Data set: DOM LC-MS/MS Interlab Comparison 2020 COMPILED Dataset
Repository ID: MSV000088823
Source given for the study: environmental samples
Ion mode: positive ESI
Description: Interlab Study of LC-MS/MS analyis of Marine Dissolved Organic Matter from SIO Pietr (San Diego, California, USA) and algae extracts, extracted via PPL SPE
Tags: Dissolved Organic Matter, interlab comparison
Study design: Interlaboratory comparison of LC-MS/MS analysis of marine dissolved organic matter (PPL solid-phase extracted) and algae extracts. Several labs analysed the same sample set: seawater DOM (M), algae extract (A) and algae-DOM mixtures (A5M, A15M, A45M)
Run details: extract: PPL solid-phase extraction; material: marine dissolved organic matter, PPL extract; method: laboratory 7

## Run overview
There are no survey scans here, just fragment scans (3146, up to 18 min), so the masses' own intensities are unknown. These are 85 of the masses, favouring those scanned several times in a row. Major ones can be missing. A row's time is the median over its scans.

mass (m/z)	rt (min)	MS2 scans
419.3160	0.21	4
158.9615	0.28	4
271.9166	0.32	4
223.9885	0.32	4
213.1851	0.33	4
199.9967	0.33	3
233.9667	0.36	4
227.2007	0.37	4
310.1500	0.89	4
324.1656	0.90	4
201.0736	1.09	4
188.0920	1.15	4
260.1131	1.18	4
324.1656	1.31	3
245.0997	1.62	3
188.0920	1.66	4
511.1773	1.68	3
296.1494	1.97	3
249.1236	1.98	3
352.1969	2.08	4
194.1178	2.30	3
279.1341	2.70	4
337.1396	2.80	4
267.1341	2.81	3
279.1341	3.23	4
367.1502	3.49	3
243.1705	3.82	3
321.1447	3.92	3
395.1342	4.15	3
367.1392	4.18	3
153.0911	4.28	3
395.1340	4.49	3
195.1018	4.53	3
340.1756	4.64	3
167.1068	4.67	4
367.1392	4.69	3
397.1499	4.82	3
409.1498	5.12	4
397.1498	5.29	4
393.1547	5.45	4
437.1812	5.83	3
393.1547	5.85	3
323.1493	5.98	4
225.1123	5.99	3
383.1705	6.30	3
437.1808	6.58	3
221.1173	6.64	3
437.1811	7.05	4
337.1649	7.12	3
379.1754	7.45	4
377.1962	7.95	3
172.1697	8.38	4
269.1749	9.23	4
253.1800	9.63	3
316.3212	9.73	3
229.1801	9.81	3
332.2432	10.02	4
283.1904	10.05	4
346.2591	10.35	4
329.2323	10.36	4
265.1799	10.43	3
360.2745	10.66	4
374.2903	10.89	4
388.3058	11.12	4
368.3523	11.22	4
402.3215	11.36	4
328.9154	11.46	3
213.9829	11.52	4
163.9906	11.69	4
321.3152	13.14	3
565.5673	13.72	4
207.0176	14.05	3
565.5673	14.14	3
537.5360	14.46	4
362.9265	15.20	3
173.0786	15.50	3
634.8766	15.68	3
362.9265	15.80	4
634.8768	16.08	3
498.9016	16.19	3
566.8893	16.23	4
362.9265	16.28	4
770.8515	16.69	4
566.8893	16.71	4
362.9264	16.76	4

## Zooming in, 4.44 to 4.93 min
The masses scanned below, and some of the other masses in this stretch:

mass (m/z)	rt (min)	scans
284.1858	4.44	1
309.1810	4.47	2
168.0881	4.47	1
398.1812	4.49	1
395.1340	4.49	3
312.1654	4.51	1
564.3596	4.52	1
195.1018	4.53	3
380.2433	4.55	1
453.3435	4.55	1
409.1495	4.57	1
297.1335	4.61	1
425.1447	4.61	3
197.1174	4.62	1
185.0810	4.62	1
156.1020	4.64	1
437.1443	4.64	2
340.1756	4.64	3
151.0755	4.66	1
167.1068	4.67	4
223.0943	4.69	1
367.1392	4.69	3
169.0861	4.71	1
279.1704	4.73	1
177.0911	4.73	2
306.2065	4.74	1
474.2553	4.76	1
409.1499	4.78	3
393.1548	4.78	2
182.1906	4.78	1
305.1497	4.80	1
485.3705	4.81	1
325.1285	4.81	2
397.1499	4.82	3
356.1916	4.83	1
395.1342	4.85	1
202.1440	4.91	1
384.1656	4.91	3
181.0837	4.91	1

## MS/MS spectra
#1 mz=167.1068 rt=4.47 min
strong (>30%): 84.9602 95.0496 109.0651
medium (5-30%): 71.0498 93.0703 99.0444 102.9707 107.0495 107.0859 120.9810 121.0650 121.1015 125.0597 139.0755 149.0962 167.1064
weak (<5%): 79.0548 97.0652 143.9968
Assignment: The ion is C10H15O2+.
Fragment ions:
- m/z 167.1064 C10H15O2+ (precursor)
- m/z 149.0962 C10H13O+ (H2O lost)
- m/z 139.0755 C8H11O2+ (C2H4 lost)
- m/z 125.0597 C7H9O2+ (C3H6 lost)
- m/z 121.1015 C9H13+ (CH2O2 lost)
- m/z 121.0650 C8H9O+ (C2H6O lost)
- m/z 109.0651 C7H9O+ (C3H6O lost)
- m/z 107.0859 C8H11+ (C2H4O2 lost)
- m/z 107.0495 C7H7O+ (C3H8O lost)
- m/z 99.0444 C5H7O2+ (C5H8 lost)
- m/z 97.0652 C6H9O+ (C4H6O lost)
- m/z 95.0496 C6H7O+ (C4H8O lost)
- m/z 93.0703 C7H9+ (C3H6O2 lost)
- m/z 79.0548 C6H7+ (C4H8O2 lost)
- m/z 71.0498 C4H7O+ (C6H8O lost)

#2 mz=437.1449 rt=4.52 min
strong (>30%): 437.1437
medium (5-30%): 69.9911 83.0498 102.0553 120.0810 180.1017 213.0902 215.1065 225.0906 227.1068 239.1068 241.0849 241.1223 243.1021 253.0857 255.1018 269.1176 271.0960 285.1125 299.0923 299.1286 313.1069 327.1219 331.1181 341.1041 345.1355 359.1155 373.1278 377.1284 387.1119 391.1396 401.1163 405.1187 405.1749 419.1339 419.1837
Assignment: Precursor loses CH4O to 405.1187, CH2O2 to 391.1396. Low-mass fragments fit 120.0810 C8H10N+, 102.0553 C4H8NO2+, 83.0498 C5H7O+.

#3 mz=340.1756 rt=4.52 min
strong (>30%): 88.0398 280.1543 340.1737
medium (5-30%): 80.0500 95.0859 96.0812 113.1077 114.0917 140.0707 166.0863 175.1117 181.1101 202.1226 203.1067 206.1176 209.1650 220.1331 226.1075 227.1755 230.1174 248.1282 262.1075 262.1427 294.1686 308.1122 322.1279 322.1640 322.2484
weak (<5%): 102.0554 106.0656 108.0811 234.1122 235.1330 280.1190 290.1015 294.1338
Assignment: Precursor loses C2H4O2 to 280.1543. Low-mass fragments fit 140.0707 C7H10NO2+, 114.0917 C6H12NO+, 113.1077 C6H13N2+, 108.0811 C7H10N+, 106.0656 C7H8N+, 102.0554 C4H8NO2+, 96.0812 C6H10N+, 95.0859 C7H11+, 88.0398 C3H6NO2+, 80.0500 C5H6N+.

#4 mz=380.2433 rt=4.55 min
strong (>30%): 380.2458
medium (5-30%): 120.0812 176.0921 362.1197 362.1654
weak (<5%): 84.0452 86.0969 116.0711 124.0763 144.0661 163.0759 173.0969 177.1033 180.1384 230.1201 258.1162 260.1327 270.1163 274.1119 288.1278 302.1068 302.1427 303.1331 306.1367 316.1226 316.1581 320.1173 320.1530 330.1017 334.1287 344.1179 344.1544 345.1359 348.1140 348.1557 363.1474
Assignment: Best ion formula, uncertain: C21H34NO5+. This scan alone may not settle the call.

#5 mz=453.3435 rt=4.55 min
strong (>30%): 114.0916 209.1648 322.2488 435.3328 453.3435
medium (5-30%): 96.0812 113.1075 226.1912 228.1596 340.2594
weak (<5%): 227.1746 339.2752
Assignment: The ion is C24H45N4O4+.

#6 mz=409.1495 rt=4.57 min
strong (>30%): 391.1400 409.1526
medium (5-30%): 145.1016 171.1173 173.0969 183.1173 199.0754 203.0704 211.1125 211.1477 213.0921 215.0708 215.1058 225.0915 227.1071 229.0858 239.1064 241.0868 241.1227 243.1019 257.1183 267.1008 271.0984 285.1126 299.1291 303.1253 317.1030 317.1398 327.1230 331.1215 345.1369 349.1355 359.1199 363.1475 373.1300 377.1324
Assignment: C20H25O9+; most likely C20H24O9 as [M+H]+. No structure assigned.
Fragment ions:
- m/z 409.1526 C20H25O9+ (precursor)
- m/z 391.1400 C20H23O8+ (H2O lost)
- m/z 373.1300 C20H21O7+ (2 H2O lost)
- m/z 327.1230 C19H19O5+
- m/z 317.1398 C18H21O5+ (C2H4O4 lost)
- m/z 317.1030 C17H17O6+ (C3H8O3 lost)
- m/z 299.1291 C18H19O4+ (C2H6O5 lost)
- m/z 285.1126 C17H17O4+ (C3H8O5 lost)
- m/z 271.0984 C16H15O4+ (C4H10O5 lost)
- m/z 257.1183 C16H17O3+ (C4H8O6 lost)
- m/z 243.1019 C15H15O3+ (C5H10O6 lost)
- m/z 241.1227 C16H17O2+ (C4H8O7 lost)
- m/z 241.0868 C15H13O3+ (C5H12O6 lost)
- m/z 229.0858 C14H13O3+ (C6H12O6 lost)
- m/z 227.1071 C15H15O2+ (C5H10O7 lost)
- m/z 225.0915 C15H13O2+ (C5H12O7 lost)
- m/z 215.0708 C13H11O3+ (C7H14O6 lost)
- m/z 213.0921 C14H13O2+ (C6H12O7 lost)
- m/z 211.1125 C15H15O+ (C5H10O8 lost)
- m/z 203.0704 C12H11O3+
- m/z 199.0754 C13H11O2+
- m/z 183.1173 C14H15+
- m/z 173.0969 C12H13O+
- m/z 171.1173 C13H15+
- m/z 145.1016 C11H13+

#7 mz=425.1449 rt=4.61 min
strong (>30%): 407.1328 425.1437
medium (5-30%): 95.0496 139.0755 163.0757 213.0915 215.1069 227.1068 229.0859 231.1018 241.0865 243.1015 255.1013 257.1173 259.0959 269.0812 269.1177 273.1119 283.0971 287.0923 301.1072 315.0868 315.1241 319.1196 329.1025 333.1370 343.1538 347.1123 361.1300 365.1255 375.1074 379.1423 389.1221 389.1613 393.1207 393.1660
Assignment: C20H25O10+; most likely C20H24O10 as [M+H]+. No structure assigned.
Fragment ions:
- m/z 425.1437 C20H25O10+ (precursor)
- m/z 365.1255 C18H21O8+ (C2H4O2 lost)
- m/z 361.1300 C19H21O7+ (CH2O2 + H2O lost)
- m/z 329.1025 C18H17O6+
- m/z 319.1196 C17H19O6+ (C3H6O4 lost)
- m/z 315.1241 C18H19O5+ (C2H6O5 lost)
- m/z 315.0868 C17H15O6+
- m/z 301.1072 C17H17O5+ (C3H8O5 lost)
- m/z 287.0923 C16H15O5+ (C4H10O5 lost)
- m/z 283.0971 C17H15O4+
- m/z 269.1177 C17H17O3+ (C3H8O7 lost)
- m/z 257.1173 C16H17O3+ (C4H8O7 lost)
- m/z 243.1015 C15H15O3+ (C5H10O7 lost)
- m/z 241.0865 C15H13O3+ (C5H12O7 lost)
- m/z 231.1018 C14H15O3+ (C6H10O7 lost)
- m/z 229.0859 C14H13O3+ (C6H12O7 lost)
- m/z 227.1068 C15H15O2+ (C5H10O8 lost)
- m/z 215.1069 C14H15O2+
- m/z 213.0915 C14H13O2+
- m/z 163.0757 C10H11O2+
- m/z 139.0755 C8H11O2+
- m/z 95.0496 C6H7O+

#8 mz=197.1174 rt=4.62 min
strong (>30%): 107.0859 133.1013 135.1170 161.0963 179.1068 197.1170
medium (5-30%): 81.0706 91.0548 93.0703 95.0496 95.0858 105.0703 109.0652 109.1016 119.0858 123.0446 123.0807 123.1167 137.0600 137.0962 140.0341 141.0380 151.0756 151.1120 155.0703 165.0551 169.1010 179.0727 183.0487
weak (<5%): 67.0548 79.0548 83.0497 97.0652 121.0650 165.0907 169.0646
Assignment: [M+H]+ of C11H16O3, probably Loliolide, CC1(C)CC(O)CC2(C)OC(=O)C=C12. Likely class: Benzofurans.
Candidates for C11H16O3 [M+H]+, with the chance of each:
- Loliolide, CC1(C)CC(O)CC2(C)OC(=O)C=C12 0.82
- something else 0.18
Fragment ions:
- m/z 197.1170 C11H17O3+ (precursor)
- m/z 179.1068 C11H15O2+ (H2O lost)
- m/z 165.0907 C10H13O2+ (CH4O lost)
- m/z 161.0963 C11H13O+ (2 H2O lost)
- m/z 155.0703 C8H11O3+ (C3H6 lost)
- m/z 151.1120 C10H15O+ (CH2O2 lost)
- m/z 151.0756 C9H11O2+ (C2H6O lost)
- m/z 137.0962 C9H13O+ (C2H4O2 lost)
- m/z 137.0600 C8H9O2+ (C3H8O lost)
- m/z 135.1170 C10H15+ (CH2O3 lost)
- m/z 133.1013 C10H13+ (CH2O2 + H2O lost)
- m/z 123.1167 C9H15+ (C2H2O3 lost)
- m/z 123.0807 C8H11O+ (C3H6O2 lost)
- m/z 123.0446 C7H7O2+ (C4H10O lost)
- m/z 121.0650 C8H9O+ (C3H8O2 lost)
- m/z 119.0858 C9H11+ (C2H6O3 lost)
- m/z 109.1016 C8H13+ (C3H4O3 lost)
- m/z 109.0652 C7H9O+ (C4H8O2 lost)
- m/z 107.0859 C8H11+ (C3H6O3 lost)
- m/z 105.0703 C8H9+ (C3H8O3 lost)
- m/z 97.0652 C6H9O+ (C5H8O2 lost)
- m/z 95.0858 C7H11+ (C4H6O3 lost)
- m/z 95.0496 C6H7O+ (C5H10O2 lost)
- m/z 93.0703 C7H9+ (C4H8O3 lost)
- m/z 91.0548 C7H7+ (C4H10O3 lost)
- m/z 83.0497 C5H7O+ (C6H10O2 lost)
- m/z 81.0706 C6H9+ (C5H8O3 lost)
- m/z 79.0548 C6H7+ (C5H10O3 lost)
- m/z 67.0548 C5H7+ (C6H10O3 lost)

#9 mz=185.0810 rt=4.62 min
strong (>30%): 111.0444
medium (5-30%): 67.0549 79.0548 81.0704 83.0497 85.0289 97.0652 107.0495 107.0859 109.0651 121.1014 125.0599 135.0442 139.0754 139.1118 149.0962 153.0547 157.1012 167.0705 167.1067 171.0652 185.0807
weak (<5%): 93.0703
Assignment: The ion is C9H13O4+.
Fragment ions:
- m/z 185.0807 C9H13O4+ (precursor)
- m/z 171.0652 C8H11O4+ (CH2 lost)
- m/z 167.0705 C9H11O3+ (H2O lost)
- m/z 153.0547 C8H9O3+ (CH4O lost)
- m/z 139.0754 C8H11O2+ (CH2O2 lost)
- m/z 135.0442 C8H7O2+
- m/z 125.0599 C7H9O2+ (C2H4O2 lost)
- m/z 111.0444 C6H7O2+ (C3H6O2 lost)
- m/z 109.0651 C7H9O+ (C2H4O3 lost)
- m/z 107.0859 C8H11+ (CH2O4 lost)
- m/z 107.0495 C7H7O+ (C2H6O3 lost)
- m/z 97.0652 C6H9O+ (C3H4O3 lost)
- m/z 93.0703 C7H9+ (C2H4O4 lost)
- m/z 85.0289 C4H5O2+ (C5H8O2 lost)
- m/z 83.0497 C5H7O+ (C4H6O3 lost)
- m/z 81.0704 C6H9+ (C3H4O4 lost)
- m/z 79.0548 C6H7+ (C3H6O4 lost)
- m/z 67.0549 C5H7+ (C4H6O4 lost)

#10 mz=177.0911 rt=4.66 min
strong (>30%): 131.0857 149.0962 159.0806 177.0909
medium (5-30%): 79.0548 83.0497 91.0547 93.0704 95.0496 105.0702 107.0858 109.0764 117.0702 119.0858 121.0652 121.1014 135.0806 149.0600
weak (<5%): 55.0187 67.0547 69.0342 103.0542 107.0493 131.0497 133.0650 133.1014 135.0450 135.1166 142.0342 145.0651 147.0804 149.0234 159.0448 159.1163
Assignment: The ion is C11H13O2+.
Fragment ions:
- m/z 177.0909 C11H13O2+ (precursor)
- m/z 159.0806 C11H11O+ (H2O lost)
- m/z 149.0962 C10H13O+ (CO lost)
- m/z 149.0600 C9H9O2+ (C2H4 lost)
- m/z 147.0804 C10H11O+ (CH2O lost)
- m/z 145.0651 C10H9O+ (CH4O lost)
- m/z 135.0806 C9H11O+ (C2H2O lost)
- m/z 135.0450 C8H7O2+ (C3H6 lost)
- m/z 133.1014 C10H13+ (CO2 lost)
- m/z 133.0650 C9H9O+ (C2H4O lost)
- m/z 131.0857 C10H11+ (CH2O2 lost)
- m/z 131.0497 C9H7O+ (C2H6O lost)
- m/z 121.1014 C9H13+ (C2O2 lost)
- m/z 121.0652 C8H9O+ (C3H4O lost)
- m/z 119.0858 C9H11+ (C2H2O2 lost)
- m/z 117.0702 C9H9+ (C2H4O2 lost)
- m/z 107.0858 C8H11+ (C3H2O2 lost)
- m/z 107.0493 C7H7O+ (C4H6O lost)
- m/z 105.0702 C8H9+ (C3H4O2 lost)
- m/z 103.0542 C8H7+ (C3H6O2 lost)
- m/z 95.0496 C6H7O+ (C5H6O lost)
- m/z 93.0704 C7H9+ (C4H4O2 lost)
- m/z 91.0547 C7H7+ (C4H6O2 lost)
- m/z 83.0497 C5H7O+ (C6H6O lost)
- m/z 79.0548 C6H7+ (C5H6O2 lost)
- m/z 69.0342 C4H5O+ (C7H8O lost)
- m/z 67.0547 C5H7+ (C6H6O2 lost)
- m/z 55.0187 C3H3O+ (C8H10O lost)

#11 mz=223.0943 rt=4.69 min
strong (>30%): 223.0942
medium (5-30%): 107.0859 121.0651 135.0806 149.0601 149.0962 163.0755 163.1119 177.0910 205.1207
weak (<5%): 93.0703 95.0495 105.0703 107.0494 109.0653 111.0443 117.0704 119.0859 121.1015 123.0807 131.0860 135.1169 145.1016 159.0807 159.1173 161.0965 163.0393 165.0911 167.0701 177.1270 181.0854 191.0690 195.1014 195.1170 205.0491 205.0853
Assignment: C10H16NaO4+; most likely C10H16O4 as [M+Na]+. No structure assigned.
Candidates for C10H16O4 [M+Na]+, with the chance of each:
- Camphoric acid, CC1(C(=O)O)CCC(C(=O)O)C1(C)C 0.10
- something else 0.90
Fragment ions:
- m/z 223.0942 C10H16NaO4+ (precursor)
- m/z 191.0690 C9H12NaO3+ (CH4O lost)
- m/z 167.0701 C9H11O3+
- m/z 165.0911 C10H13O2+
- m/z 163.0755 C10H11O2+
- m/z 149.0962 C10H13O+
- m/z 149.0601 C9H9O2+
- m/z 135.0806 C9H11O+
- m/z 131.0860 C10H11+
- m/z 123.0807 C8H11O+ (C2H5NaO3 lost)
- m/z 121.1015 C9H13+ (CH3NaO4 lost)
- m/z 121.0651 C8H9O+
- m/z 119.0859 C9H11+
- m/z 117.0704 C9H9+
- m/z 111.0443 C6H7O2+ (C4H9NaO2 lost)
- m/z 109.0653 C7H9O+ (C3H7NaO3 lost)
- m/z 107.0859 C8H11+ (C2H5NaO4 lost)
- m/z 107.0494 C7H7O+
- m/z 105.0703 C8H9+
- m/z 95.0495 C6H7O+ (C4H9NaO3 lost)
- m/z 93.0703 C7H9+ (C3H7NaO4 lost)

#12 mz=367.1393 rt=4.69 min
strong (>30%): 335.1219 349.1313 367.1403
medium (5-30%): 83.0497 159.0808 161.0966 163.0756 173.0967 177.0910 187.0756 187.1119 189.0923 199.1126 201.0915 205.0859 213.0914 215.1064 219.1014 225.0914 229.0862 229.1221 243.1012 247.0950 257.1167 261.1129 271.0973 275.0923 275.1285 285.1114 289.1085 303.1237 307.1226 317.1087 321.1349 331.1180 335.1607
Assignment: C18H23O8+; most likely C18H22O8 as [M+H]+. No structure assigned.
Fragment ions:
- m/z 367.1403 C18H23O8+ (precursor)
- m/z 331.1180 C18H19O6+ (2 H2O lost)
- m/z 321.1349 C17H21O6+ (CH2O2 lost)
- m/z 303.1237 C17H19O5+ (CH2O2 + H2O lost)
- m/z 289.1085 C16H17O5+ (C2H6O3 lost)
- m/z 275.1285 C16H19O4+ (C2H4O4 lost)
- m/z 275.0923 C15H15O5+ (C3H8O3 lost)
- m/z 271.0973 C16H15O4+
- m/z 261.1129 C15H17O4+ (C3H6O4 lost)
- m/z 229.0862 C14H13O3+ (C4H10O5 lost)
- m/z 225.0914 C15H13O2+
- m/z 219.1014 C13H15O3+ (C5H8O5 lost)
- m/z 213.0914 C14H13O2+ (C4H10O6 lost)
- m/z 205.0859 C12H13O3+ (C6H10O5 lost)
- m/z 201.0915 C13H13O2+ (C5H10O6 lost)
- m/z 199.1126 C14H15O+ (C4H8O7 lost)
- m/z 189.0923 C12H13O2+ (C6H10O6 lost)
- m/z 187.1119 C13H15O+ (C5H8O7 lost)
- m/z 187.0756 C12H11O2+ (C6H12O6 lost)
- m/z 177.0910 C11H13O2+ (C7H10O6 lost)
- m/z 173.0967 C12H13O+ (C6H10O7 lost)
- m/z 163.0756 C10H11O2+
- m/z 161.0966 C11H13O+
- m/z 159.0808 C11H11O+
- m/z 83.0497 C5H7O+

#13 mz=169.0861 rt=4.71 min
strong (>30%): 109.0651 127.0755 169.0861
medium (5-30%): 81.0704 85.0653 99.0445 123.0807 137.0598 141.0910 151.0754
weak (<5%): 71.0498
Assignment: C9H13O3+; most likely C9H12O3 as [M+H]+. No structure assigned.
Candidates for C9H12O3 [M+H]+, with the chance of each:
- 3-methyl-4,7-dioxooct-2-enal, CC(=O)CCC(=O)C(C)=CC=O 0.06
- 3-acetyl-4-methylhex-3-ene-2,5-dione, CC(=O)C(C)=C(C(C)=O)C(C)=O 0.05
- 4-acetylhept-3-ene-2,6-dione, CC(=O)C=C(CC(C)=O)C(C)=O 0.04
- CC(=O)C1=C(C)OC2OCCC12 0.04
- something else 0.81
Fragment ions:
- m/z 169.0861 C9H13O3+ (precursor)
- m/z 151.0754 C9H11O2+ (H2O lost)
- m/z 141.0910 C8H13O2+ (CO lost)
- m/z 137.0598 C8H9O2+ (CH4O lost)
- m/z 127.0755 C7H11O2+ (C2H2O lost)
- m/z 123.0807 C8H11O+ (CH2O2 lost)
- m/z 109.0651 C7H9O+ (C2H4O2 lost)
- m/z 99.0445 C5H7O2+ (C4H6O lost)
- m/z 85.0653 C5H9O+ (C4H4O2 lost)
- m/z 81.0704 C6H9+ (C3H4O3 lost)
- m/z 71.0498 C4H7O+ (C5H6O2 lost)

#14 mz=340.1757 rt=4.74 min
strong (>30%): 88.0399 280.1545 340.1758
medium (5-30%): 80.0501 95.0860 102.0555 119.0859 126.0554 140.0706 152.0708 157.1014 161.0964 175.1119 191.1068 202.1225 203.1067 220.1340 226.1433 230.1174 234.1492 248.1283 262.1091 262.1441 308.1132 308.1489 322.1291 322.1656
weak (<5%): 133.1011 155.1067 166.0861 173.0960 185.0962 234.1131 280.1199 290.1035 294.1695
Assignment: C17H26NO6+; most likely C17H25NO6 as [M+H]+. No structure assigned.
Fragment ions:
- m/z 340.1758 C17H26NO6+ (precursor)
- m/z 322.1656 C17H24NO5+ (H2O lost)
- m/z 280.1545 C15H22NO4+ (C2H4O2 lost)
- m/z 280.1199 C14H18NO5+ (C3H8O lost)
- m/z 262.1441 C15H20NO3+ (C2H6O3 lost)
- m/z 262.1091 C14H16NO4+
- m/z 248.1283 C14H18NO3+ (C3H8O3 lost)
- m/z 234.1492 C14H20NO2+ (C3H6O4 lost)
- m/z 234.1131 C13H16NO3+ (C4H10O3 lost)
- m/z 230.1174 C14H16NO2+
- m/z 220.1340 C13H18NO2+ (C4H8O4 lost)
- m/z 203.1067 C13H15O2+ (C4H11NO4 lost)
- m/z 202.1225 C13H16NO+ (C4H10O5 lost)
- m/z 191.1068 C12H15O2+ (C5H11NO4 lost)
- m/z 185.0962 C13H13O+
- m/z 175.1119 C12H15O+ (C5H11NO5 lost)
- m/z 173.0960 C12H13O+ (C5H13NO5 lost)
- m/z 166.0861 C9H12NO2+ (C8H14O4 lost)
- m/z 161.0964 C11H13O+ (C6H13NO5 lost)
- m/z 157.1014 C12H13+ (C5H13NO6 lost)
- m/z 155.1067 C9H15O2+ (C8H11NO4 lost)
- m/z 152.0708 C8H10NO2+ (C9H16O4 lost)
- m/z 140.0706 C7H10NO2+
- m/z 133.1011 C10H13+
- m/z 126.0554 C6H8NO2+
- m/z 119.0859 C9H11+
- m/z 102.0555 C4H8NO2+
- m/z 95.0860 C7H11+
- m/z 88.0399 C3H6NO2+
- m/z 80.0501 C5H6N+

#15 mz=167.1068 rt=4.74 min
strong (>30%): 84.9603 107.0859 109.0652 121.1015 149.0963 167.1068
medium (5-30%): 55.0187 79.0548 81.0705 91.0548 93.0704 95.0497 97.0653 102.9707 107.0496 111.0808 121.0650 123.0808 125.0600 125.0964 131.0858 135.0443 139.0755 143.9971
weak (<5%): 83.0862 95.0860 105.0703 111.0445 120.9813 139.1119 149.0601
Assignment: The ion is C10H15O2+.
Fragment ions:
- m/z 167.1068 C10H15O2+ (precursor)
- m/z 149.0963 C10H13O+ (H2O lost)
- m/z 139.1119 C9H15O+ (CO lost)
- m/z 139.0755 C8H11O2+ (C2H4 lost)
- m/z 131.0858 C10H11+ (2 H2O lost)
- m/z 125.0964 C8H13O+ (C2H2O lost)
- m/z 125.0600 C7H9O2+ (C3H6 lost)
- m/z 123.0808 C8H11O+ (C2H4O lost)
- m/z 121.1015 C9H13+ (CH2O2 lost)
- m/z 121.0650 C8H9O+ (C2H6O lost)
- m/z 111.0808 C7H11O+ (C3H4O lost)
- m/z 111.0445 C6H7O2+ (C4H8 lost)
- m/z 109.0652 C7H9O+ (C3H6O lost)
- m/z 107.0859 C8H11+ (C2H4O2 lost)
- m/z 107.0496 C7H7O+ (C3H8O lost)
- m/z 105.0703 C8H9+ (C2H6O2 lost)
- m/z 97.0653 C6H9O+ (C4H6O lost)
- m/z 95.0860 C7H11+ (C3H4O2 lost)
- m/z 95.0497 C6H7O+ (C4H8O lost)
- m/z 93.0704 C7H9+ (C3H6O2 lost)
- m/z 91.0548 C7H7+ (C3H8O2 lost)
- m/z 83.0862 C6H11+ (C4H4O2 lost)
- m/z 81.0705 C6H9+ (C4H6O2 lost)
- m/z 79.0548 C6H7+ (C4H8O2 lost)
- m/z 55.0187 C3H3O+ (C7H12O lost)

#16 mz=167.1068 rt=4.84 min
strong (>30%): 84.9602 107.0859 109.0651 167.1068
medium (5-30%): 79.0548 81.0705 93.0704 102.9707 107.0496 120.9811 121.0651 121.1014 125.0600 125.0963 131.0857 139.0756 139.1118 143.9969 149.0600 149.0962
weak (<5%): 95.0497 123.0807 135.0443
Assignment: The ion is C10H15O2+. Possibly formed in the source.

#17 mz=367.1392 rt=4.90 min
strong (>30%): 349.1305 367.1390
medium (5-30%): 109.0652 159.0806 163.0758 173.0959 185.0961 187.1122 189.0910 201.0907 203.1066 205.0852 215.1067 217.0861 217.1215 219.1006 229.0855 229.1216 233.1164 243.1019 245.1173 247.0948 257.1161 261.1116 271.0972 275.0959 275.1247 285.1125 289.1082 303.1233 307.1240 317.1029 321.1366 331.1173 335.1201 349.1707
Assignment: C18H23O8+; most likely C18H22O8 as [M+H]+. No structure assigned. This scan alone may not settle the call.
Fragment ions:
- m/z 367.1390 C18H23O8+ (precursor)
- m/z 349.1305 C18H21O7+ (H2O lost)
- m/z 317.1029 C17H17O6+
- m/z 303.1233 C17H19O5+ (CH2O2 + H2O lost)
- m/z 289.1082 C16H17O5+ (C2H6O3 lost)
- m/z 285.1125 C17H17O4+
- m/z 271.0972 C16H15O4+
- m/z 245.1173 C15H17O3+ (C3H6O5 lost)
- m/z 243.1019 C15H15O3+ (C3H8O5 lost)
- m/z 217.0861 C13H13O3+ (C5H10O5 lost)
- m/z 215.1067 C14H15O2+ (C4H8O6 lost)
- m/z 203.1066 C13H15O2+ (C5H8O6 lost)
- m/z 189.0910 C12H13O2+ (C6H10O6 lost)
- m/z 187.1122 C13H15O+ (C5H8O7 lost)
- m/z 185.0961 C13H13O+ (C5H10O7 lost)
- m/z 173.0959 C12H13O+ (C6H10O7 lost)
- m/z 163.0758 C10H11O2+
- m/z 159.0806 C11H11O+
- m/z 109.0652 C7H9O+

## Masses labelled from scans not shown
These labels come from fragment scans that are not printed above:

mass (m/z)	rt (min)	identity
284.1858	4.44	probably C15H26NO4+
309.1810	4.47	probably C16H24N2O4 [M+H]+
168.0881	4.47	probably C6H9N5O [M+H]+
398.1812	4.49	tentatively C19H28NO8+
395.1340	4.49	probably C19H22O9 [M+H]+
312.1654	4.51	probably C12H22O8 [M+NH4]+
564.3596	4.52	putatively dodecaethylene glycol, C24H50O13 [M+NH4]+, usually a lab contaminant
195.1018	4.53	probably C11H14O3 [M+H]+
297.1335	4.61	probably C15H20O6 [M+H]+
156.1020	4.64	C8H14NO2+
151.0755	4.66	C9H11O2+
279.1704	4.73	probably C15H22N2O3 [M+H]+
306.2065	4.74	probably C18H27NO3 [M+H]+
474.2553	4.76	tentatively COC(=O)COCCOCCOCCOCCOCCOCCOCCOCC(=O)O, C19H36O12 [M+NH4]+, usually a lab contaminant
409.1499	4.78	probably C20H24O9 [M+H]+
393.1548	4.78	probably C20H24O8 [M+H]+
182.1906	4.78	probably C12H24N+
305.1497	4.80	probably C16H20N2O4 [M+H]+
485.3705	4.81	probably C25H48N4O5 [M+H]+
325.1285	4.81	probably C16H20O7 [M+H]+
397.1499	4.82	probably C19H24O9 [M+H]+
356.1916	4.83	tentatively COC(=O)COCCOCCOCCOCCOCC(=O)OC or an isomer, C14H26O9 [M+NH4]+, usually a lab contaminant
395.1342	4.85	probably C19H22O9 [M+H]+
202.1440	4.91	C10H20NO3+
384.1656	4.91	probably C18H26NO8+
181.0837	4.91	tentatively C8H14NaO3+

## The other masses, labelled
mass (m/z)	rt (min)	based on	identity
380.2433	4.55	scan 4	tentatively C21H34NO5+
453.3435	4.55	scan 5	probably C24H45N4O4+
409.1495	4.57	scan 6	probably C20H24O9 [M+H]+
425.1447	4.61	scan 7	probably C20H24O10 [M+H]+
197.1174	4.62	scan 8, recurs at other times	likely Loliolide, C11H16O3 [M+H]+ (perhaps background, or a peak's tail)
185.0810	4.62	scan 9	C9H13O4+
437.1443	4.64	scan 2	unknown
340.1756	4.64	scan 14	probably C17H25NO6 [M+H]+
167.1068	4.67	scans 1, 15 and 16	C10H15O2+
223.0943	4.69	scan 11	probably C10H16O4 [M+Na]+
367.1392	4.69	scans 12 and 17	probably C18H22O8 [M+H]+
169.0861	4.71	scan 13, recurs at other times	probably C9H12O3 [M+H]+ (perhaps background, or a peak's tail)
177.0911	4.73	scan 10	C11H13O2+